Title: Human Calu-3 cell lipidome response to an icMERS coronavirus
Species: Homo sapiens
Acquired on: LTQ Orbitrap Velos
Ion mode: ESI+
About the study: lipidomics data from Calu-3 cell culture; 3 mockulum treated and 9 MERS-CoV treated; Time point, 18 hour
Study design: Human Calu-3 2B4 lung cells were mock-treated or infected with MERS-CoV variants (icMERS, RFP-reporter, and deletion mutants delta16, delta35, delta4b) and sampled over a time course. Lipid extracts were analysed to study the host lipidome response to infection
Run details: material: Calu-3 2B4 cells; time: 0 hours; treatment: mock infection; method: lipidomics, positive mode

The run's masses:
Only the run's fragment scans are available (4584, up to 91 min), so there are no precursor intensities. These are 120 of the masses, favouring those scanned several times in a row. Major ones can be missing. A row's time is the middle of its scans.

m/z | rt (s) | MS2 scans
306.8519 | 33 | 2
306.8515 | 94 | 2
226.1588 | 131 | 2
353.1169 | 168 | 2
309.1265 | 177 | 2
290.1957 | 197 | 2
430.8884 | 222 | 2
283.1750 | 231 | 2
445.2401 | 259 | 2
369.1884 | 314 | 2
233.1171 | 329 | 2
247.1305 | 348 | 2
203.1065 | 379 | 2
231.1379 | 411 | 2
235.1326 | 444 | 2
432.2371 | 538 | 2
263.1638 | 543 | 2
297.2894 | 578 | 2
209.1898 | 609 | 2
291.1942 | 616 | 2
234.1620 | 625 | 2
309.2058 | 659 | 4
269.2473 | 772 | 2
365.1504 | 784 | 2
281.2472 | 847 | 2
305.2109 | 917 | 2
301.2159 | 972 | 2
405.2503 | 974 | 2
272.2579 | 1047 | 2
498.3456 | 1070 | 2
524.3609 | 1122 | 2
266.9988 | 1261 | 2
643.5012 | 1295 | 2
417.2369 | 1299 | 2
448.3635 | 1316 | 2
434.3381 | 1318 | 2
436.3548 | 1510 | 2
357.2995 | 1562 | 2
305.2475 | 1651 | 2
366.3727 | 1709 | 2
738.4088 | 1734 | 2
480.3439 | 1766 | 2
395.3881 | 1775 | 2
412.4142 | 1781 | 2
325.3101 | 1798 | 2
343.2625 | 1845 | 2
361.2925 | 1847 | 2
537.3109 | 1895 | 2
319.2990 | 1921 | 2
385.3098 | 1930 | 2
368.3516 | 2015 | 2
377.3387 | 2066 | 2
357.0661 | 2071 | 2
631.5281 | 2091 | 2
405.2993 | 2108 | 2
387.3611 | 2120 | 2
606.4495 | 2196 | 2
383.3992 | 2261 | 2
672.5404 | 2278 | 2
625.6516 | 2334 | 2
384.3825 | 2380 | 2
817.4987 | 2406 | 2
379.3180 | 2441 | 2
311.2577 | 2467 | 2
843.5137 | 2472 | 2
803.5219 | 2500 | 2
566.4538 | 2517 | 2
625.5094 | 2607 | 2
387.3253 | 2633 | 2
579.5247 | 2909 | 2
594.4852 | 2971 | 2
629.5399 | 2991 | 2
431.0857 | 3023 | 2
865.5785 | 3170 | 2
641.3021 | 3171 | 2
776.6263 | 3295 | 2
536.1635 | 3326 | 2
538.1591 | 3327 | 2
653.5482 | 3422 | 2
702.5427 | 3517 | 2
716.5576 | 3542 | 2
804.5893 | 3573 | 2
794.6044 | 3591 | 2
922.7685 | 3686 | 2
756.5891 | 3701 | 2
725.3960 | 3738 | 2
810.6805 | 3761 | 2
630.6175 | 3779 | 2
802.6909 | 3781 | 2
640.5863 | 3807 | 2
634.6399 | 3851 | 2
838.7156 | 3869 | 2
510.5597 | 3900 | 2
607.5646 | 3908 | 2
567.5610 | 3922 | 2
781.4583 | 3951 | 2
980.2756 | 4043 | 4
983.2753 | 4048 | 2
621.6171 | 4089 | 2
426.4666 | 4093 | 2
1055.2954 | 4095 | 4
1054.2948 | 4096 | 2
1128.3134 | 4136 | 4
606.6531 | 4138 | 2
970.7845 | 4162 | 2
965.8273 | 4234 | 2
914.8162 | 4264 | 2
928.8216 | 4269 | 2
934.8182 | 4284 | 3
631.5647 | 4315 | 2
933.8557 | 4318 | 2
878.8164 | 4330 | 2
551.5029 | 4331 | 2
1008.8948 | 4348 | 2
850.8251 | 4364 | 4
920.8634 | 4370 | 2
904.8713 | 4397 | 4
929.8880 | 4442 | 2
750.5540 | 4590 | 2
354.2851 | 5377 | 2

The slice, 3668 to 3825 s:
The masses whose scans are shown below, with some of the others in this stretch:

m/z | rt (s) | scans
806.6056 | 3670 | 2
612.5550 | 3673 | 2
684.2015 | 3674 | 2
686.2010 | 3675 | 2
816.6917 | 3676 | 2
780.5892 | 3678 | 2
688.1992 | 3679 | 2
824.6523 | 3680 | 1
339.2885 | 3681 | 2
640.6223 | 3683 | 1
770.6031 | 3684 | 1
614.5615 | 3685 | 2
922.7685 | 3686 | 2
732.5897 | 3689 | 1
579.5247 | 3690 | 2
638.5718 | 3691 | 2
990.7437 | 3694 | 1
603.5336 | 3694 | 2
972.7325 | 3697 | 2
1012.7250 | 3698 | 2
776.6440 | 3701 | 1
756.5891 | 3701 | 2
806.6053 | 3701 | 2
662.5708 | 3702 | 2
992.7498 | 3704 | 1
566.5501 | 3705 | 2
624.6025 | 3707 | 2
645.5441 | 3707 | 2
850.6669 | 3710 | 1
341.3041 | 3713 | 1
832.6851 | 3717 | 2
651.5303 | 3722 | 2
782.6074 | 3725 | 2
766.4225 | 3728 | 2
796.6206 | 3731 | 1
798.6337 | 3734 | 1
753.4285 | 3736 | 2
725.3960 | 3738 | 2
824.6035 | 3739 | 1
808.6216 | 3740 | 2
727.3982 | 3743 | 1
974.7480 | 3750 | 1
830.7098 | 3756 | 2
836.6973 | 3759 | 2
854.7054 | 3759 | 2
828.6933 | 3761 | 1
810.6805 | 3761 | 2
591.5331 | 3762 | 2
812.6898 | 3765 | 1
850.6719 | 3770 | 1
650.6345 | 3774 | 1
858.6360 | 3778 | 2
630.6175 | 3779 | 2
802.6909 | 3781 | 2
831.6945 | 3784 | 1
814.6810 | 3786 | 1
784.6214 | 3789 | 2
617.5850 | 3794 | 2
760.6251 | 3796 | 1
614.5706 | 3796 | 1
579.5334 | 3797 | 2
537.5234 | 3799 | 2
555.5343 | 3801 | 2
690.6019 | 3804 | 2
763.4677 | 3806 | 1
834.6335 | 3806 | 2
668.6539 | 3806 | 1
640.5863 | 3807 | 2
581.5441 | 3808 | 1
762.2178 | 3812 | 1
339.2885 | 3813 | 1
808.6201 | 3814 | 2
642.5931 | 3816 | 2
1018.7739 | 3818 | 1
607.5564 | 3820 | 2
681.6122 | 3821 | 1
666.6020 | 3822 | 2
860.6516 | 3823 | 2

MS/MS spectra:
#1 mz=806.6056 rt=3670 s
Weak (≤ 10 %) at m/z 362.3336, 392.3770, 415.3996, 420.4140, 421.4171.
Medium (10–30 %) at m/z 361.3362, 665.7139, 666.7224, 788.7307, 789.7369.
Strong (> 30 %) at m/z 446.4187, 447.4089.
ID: Tentative composition C47H85NO7P+. A better scan would help confirm this.

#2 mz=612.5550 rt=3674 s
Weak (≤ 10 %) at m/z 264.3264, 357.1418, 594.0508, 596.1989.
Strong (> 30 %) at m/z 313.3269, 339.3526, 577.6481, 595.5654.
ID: Tentative composition C37H74NO5+. Some main peaks are unassigned, so the spectrum may be mixed.

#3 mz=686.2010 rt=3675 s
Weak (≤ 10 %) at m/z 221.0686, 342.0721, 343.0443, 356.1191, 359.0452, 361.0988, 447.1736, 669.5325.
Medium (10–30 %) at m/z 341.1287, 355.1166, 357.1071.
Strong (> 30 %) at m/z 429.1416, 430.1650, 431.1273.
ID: Reads as siloxane background ion. A better scan would help confirm this. (p = 0.93)

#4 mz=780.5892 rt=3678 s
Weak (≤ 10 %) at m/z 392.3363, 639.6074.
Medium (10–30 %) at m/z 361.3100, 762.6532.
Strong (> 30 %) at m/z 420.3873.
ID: Ion formula C45H83NO7P+; adduct and structure open. (p = 0.95). Likely class: Glycerophospholipids. A better scan would help confirm this.
Peak assignments: 361.3100 = C24H41O2+

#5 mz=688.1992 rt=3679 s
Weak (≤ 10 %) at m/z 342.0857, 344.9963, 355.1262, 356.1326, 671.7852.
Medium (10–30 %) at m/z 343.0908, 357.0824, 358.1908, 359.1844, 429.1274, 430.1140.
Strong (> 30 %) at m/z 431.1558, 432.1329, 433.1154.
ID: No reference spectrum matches. Formula candidates: C34H35NNaO13+ 0.16.

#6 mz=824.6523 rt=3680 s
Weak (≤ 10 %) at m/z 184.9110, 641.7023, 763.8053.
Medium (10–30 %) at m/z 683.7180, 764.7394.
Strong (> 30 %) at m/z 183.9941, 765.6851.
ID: Ion formula C48H91NO7P+; adduct and structure open. A better scan would help confirm this.

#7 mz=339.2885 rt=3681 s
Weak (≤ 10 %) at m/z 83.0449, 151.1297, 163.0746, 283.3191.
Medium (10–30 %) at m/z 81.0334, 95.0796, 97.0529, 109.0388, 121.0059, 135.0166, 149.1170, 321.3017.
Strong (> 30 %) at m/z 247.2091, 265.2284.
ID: Ion formula C21H39O3+; adduct and structure open. A better scan would help confirm this. Some main peaks are unassigned, so the spectrum may be mixed.

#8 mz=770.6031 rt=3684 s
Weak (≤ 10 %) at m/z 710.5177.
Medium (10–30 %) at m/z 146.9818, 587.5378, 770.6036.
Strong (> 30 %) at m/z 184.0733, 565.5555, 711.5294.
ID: Tentative composition C42H86NNaO7P+. (p = 0.81). Likely class: Glycerophospholipids.
Peak assignments: 770.6036 = precursor | 711.5294 = C39H77NaO7P+ (C3H9N lost) | 565.5555 = C37H73O3+ | 146.9818 = C2H5NaO4P+

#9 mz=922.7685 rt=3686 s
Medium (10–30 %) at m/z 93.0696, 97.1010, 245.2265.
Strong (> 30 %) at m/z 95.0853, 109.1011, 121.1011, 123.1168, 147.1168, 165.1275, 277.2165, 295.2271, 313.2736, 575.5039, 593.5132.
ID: Tentative composition C55H104NO9+.
Peak assignments: 593.5132 = C37H69O5+ | 575.5039 = C37H67O4+ | 313.2736 = C19H37O3+ | 295.2271 = C18H31O3+ | 277.2165 = C18H29O2+ | 245.2265 = C18H29+ | 165.1275 = C11H17O+ | 147.1168 = C11H15+ | 123.1168 = C9H15+ | 121.1011 = C9H13+ | 109.1011 = C8H13+ | 97.1010 = C7H13+ | 95.0853 = C7H11+ | 93.0696 = C7H9+

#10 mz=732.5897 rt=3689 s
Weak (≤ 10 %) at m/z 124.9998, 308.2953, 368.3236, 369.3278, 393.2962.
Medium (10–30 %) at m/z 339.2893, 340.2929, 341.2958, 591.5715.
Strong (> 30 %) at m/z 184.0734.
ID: Tentative composition C41H83NO7P+. (p = 0.81). Likely class: Glycerophospholipids.
Peak assignments: 591.5715 = C39H75O3+ (C2H8NO4P lost) | 339.2893 = C21H39O3+ | 184.0734 = C5H15NO4P+

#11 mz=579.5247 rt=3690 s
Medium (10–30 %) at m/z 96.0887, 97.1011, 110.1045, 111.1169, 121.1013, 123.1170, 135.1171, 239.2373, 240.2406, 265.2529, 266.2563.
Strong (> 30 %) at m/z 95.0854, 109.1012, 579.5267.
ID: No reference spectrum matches. Formula candidates: C39H67N2O+ 0.12. Fragments with one fitting formula: 135.1171 C10H15+, 123.1170 C9H15+, 121.1013 C9H13+, 111.1169 C8H15+, 109.1012 C8H13+, 97.1011 C7H13+, 95.0854 C7H11+.

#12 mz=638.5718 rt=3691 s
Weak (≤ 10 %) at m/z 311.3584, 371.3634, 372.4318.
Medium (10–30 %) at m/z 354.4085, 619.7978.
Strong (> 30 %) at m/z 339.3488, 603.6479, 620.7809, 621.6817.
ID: Tentative composition C39H76NO5+. A better scan would help confirm this. Some main peaks are unassigned, so the spectrum may be mixed.

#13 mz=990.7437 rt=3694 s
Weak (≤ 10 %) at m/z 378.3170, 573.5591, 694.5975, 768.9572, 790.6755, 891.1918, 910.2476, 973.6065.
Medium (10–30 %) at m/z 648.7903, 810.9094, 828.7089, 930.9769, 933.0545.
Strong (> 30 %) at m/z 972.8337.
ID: Tentative composition C54H104NO14+. This ion alone may not settle the call. Some main peaks are unassigned, so the spectrum may be mixed.

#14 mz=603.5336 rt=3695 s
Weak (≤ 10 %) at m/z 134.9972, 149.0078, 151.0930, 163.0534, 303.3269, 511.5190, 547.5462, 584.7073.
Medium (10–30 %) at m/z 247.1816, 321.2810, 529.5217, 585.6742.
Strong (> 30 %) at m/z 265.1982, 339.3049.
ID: Tentative composition C39H71O4+. Some main peaks are unassigned, so the spectrum may be mixed.

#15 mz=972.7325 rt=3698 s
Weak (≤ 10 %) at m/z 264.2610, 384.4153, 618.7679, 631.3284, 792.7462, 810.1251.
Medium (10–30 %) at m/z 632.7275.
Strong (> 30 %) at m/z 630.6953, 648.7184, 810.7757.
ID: Ion formula C54H102NO13+; adduct and structure open. A better scan would help confirm this.

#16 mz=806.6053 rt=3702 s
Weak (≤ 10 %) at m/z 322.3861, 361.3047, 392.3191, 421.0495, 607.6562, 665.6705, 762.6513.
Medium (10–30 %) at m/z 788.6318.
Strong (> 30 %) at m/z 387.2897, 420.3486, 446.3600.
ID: Tentatively the lipid PE 42:4 (C47H86NO8P, [M+H-H2O]+). A better scan would help confirm this. (p = 0.66).
Peak assignments: 420.3486 = C26H46NO3+ | 387.2897 = C25H39O3+

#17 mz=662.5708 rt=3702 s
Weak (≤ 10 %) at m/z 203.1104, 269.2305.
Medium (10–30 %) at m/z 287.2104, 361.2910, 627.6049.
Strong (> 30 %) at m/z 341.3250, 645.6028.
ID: Tentative composition C41H76NO5+. A better scan would help confirm this. Some main peaks are unassigned, so the spectrum may be mixed.

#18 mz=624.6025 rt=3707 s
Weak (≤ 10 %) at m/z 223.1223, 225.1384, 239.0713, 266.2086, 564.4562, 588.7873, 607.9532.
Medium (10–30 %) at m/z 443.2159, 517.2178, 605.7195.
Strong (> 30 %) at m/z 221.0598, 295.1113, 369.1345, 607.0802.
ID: Reads as siloxane background ion. A better scan would help confirm this. (p = 0.93)

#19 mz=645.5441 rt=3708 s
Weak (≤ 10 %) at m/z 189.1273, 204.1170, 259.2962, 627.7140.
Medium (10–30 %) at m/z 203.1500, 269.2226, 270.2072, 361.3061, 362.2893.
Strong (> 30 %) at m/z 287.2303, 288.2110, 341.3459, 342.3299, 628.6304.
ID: Likely formula C41H72O5 ([M+H]+, ion C41H73O5+). Some main peaks are unassigned, so the spectrum may be mixed.

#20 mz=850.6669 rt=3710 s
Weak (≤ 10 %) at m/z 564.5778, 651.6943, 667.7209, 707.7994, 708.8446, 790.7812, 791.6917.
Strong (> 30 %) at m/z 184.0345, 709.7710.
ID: Tentative composition C50H93NO7P+. Some main peaks are unassigned, so the spectrum may be mixed.

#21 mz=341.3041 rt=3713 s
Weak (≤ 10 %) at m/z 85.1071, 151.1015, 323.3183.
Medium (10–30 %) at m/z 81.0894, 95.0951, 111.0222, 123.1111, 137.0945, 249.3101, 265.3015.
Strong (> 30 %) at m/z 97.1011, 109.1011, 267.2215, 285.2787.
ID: Likely formula C21H40O3 ([M+H]+, ion C21H41O3+).

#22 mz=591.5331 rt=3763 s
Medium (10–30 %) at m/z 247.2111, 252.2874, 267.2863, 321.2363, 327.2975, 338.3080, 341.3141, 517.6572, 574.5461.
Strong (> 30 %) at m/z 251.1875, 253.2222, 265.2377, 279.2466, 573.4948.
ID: Ion formula C38H71O4+; adduct and structure open. A better scan would help confirm this.

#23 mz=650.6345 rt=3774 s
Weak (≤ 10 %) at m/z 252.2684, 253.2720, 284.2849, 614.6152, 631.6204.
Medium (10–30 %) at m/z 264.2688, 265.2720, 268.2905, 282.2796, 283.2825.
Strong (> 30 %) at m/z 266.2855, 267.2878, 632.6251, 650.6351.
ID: Tentative composition C42H82NO3+. What was isolated is the M+2 isotope of that ion.

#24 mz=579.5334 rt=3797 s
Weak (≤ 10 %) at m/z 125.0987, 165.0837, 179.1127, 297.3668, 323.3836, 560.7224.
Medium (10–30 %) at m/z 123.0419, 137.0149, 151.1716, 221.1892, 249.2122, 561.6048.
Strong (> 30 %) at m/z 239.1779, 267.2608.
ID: Ion formula C37H71O4+; adduct and structure open. A better scan would help confirm this.

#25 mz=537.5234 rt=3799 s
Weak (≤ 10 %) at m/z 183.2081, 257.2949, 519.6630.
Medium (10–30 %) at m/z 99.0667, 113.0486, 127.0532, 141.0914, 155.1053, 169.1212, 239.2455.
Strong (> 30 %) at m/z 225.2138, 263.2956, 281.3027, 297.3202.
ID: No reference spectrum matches. No confident formula. Fragments with one fitting formula: 141.0914 C8H13O2+, 99.0667 C3H7N4+.

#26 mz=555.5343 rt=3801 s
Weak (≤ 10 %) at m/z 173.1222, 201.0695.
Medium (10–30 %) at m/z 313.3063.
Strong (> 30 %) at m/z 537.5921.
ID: Tentative composition C35H71O4+. A better scan would help confirm this. Some main peaks are unassigned, so the spectrum may be mixed.

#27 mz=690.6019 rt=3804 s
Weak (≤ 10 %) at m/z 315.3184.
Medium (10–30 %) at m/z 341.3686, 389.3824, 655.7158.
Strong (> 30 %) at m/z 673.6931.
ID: Ion formula C43H80NO5+; adduct and structure open. A better scan would help confirm this. Some main peaks are unassigned, so the spectrum may be mixed.

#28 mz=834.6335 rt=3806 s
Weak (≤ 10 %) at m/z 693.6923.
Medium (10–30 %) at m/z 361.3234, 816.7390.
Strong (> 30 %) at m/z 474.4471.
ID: Tentative composition C49H89NO7P+. A better scan would help confirm this.

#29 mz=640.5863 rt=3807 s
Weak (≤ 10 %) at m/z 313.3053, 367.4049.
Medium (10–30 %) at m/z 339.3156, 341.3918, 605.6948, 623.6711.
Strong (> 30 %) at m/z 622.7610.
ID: Tentative composition C39H78NO5+. Some main peaks are unassigned, so the spectrum may be mixed.

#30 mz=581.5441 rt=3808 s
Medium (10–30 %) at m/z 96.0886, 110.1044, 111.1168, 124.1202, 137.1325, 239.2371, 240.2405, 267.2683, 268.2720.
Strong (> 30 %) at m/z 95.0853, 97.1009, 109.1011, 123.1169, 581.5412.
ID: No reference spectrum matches. No confident formula. Fragments with one fitting formula: 137.1325 C10H17+, 123.1169 C9H15+, 111.1168 C8H15+, 109.1011 C8H13+, 97.1009 C7H13+, 95.0853 C7H11+.

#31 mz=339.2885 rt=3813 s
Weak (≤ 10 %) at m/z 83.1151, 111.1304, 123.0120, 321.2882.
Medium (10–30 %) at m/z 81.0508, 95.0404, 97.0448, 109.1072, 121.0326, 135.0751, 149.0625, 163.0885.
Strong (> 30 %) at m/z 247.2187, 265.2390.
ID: Ion formula C21H39O3+; adduct and structure open. A better scan would help confirm this. Some main peaks are unassigned, so the spectrum may be mixed.

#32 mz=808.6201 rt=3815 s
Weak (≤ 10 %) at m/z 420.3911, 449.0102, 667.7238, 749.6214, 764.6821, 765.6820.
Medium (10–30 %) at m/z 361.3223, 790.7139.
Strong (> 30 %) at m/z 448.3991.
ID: Tentative composition C47H87NO7P+.

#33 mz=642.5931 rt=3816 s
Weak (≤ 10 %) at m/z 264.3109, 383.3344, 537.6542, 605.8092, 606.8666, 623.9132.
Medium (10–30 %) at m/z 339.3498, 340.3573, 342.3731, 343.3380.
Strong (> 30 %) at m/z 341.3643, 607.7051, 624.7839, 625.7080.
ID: Tentative composition C39H78NO5+. What was isolated is the M+2 isotope of that ion.

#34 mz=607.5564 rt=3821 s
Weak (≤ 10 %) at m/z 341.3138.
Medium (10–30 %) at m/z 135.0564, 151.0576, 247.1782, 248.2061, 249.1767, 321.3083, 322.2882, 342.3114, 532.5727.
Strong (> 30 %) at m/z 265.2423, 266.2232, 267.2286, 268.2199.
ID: Tentative composition C39H73O4+. What was isolated is the M+2 isotope of that ion.

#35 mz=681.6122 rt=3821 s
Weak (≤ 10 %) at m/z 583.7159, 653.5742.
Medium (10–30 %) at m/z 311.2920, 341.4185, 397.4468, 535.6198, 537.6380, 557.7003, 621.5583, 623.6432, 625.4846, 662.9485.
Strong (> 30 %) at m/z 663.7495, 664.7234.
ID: Reads as inorganic or metal-containing ion. (p = 0.65)

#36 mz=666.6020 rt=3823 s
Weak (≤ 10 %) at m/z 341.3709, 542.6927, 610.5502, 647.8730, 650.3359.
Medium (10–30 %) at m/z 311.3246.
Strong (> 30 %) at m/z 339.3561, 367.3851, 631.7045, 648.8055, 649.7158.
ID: Tentative composition C41H80NO5+. Some main peaks are unassigned, so the spectrum may be mixed.

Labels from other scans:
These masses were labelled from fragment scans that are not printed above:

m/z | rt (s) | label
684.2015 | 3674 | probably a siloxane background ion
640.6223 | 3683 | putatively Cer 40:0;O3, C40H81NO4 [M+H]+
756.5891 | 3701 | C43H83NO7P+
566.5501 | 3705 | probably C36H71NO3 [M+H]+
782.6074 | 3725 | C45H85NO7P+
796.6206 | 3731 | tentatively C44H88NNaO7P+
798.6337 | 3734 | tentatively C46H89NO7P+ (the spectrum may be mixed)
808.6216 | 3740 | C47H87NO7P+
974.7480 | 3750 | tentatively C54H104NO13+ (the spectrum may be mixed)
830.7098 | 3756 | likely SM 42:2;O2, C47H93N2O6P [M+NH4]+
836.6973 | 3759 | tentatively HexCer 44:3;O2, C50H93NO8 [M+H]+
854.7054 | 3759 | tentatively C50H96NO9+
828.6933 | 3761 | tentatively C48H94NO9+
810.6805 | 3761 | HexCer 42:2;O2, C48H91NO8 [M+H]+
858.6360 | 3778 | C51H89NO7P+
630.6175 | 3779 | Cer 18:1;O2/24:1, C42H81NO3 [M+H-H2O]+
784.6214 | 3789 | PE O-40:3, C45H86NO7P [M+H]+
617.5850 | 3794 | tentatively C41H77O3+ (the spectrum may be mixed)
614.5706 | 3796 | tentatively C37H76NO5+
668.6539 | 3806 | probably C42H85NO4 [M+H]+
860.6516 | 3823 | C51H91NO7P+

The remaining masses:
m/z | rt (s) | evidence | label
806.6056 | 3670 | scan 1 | tentatively C47H85NO7P+
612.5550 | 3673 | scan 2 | tentatively C37H74NO5+ (the spectrum may be mixed)
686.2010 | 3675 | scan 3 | probably a siloxane background ion
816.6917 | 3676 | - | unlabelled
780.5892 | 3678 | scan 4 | probably C45H83NO7P+
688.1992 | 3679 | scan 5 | unlabelled
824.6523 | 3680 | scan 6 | probably C48H91NO7P+
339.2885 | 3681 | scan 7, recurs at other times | probably C21H39O3+ (the spectrum may be mixed) (perhaps background, or a peak's tail)
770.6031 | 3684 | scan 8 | tentatively C42H86NNaO7P+
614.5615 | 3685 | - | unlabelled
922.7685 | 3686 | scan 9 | tentatively C55H104NO9+
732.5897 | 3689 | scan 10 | tentatively C41H83NO7P+
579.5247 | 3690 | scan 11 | unlabelled
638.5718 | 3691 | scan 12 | tentatively C39H76NO5+ (the spectrum may be mixed)
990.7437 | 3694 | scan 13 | tentatively C54H104NO14+ (the spectrum may be mixed)
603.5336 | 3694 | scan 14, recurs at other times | tentatively C39H71O4+ (the spectrum may be mixed) (perhaps background, or a peak's tail)
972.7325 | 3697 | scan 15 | probably C54H102NO13+
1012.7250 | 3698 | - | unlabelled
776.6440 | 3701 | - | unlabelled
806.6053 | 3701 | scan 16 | tentatively PE 42:4, C47H86NO8P [M+H-H2O]+
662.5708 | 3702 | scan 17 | tentatively C41H76NO5+ (the spectrum may be mixed)
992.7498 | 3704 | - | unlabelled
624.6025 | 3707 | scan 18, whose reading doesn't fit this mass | unlabelled
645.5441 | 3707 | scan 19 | probably C41H72O5 [M+H]+ (the spectrum may be mixed)
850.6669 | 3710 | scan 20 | tentatively C50H93NO7P+ (the spectrum may be mixed)
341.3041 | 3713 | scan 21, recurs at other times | probably C21H40O3 [M+H]+ (perhaps background, or a peak's tail)
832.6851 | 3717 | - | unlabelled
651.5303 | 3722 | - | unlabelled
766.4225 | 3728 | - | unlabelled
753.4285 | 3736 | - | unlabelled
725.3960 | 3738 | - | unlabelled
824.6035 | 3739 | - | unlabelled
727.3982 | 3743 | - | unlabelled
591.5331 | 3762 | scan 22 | probably C38H71O4+
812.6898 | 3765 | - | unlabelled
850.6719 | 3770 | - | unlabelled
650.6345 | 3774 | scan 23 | perhaps an isotope peak of C42H82NO3+
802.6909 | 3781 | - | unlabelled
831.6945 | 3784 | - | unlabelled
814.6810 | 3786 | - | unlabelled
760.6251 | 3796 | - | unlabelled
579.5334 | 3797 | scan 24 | probably C37H71O4+
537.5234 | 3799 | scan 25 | unlabelled
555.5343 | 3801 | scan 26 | tentatively C35H71O4+ (the spectrum may be mixed)
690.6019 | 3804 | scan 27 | probably C43H80NO5+ (the spectrum may be mixed)
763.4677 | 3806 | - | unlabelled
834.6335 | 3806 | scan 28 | tentatively C49H89NO7P+
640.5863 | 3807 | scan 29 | tentatively C39H78NO5+ (the spectrum may be mixed)
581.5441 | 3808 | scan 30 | unlabelled
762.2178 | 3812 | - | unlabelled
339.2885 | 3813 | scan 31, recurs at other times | probably C21H39O3+ (the spectrum may be mixed) (perhaps background, or a peak's tail)
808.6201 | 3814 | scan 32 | tentatively C47H87NO7P+
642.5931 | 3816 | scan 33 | perhaps an isotope peak of C39H78NO5+
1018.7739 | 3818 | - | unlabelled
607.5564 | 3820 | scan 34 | perhaps an isotope peak of C39H73O4+
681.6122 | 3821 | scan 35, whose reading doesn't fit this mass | unlabelled
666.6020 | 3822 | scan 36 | tentatively C41H80NO5+ (the spectrum may be mixed)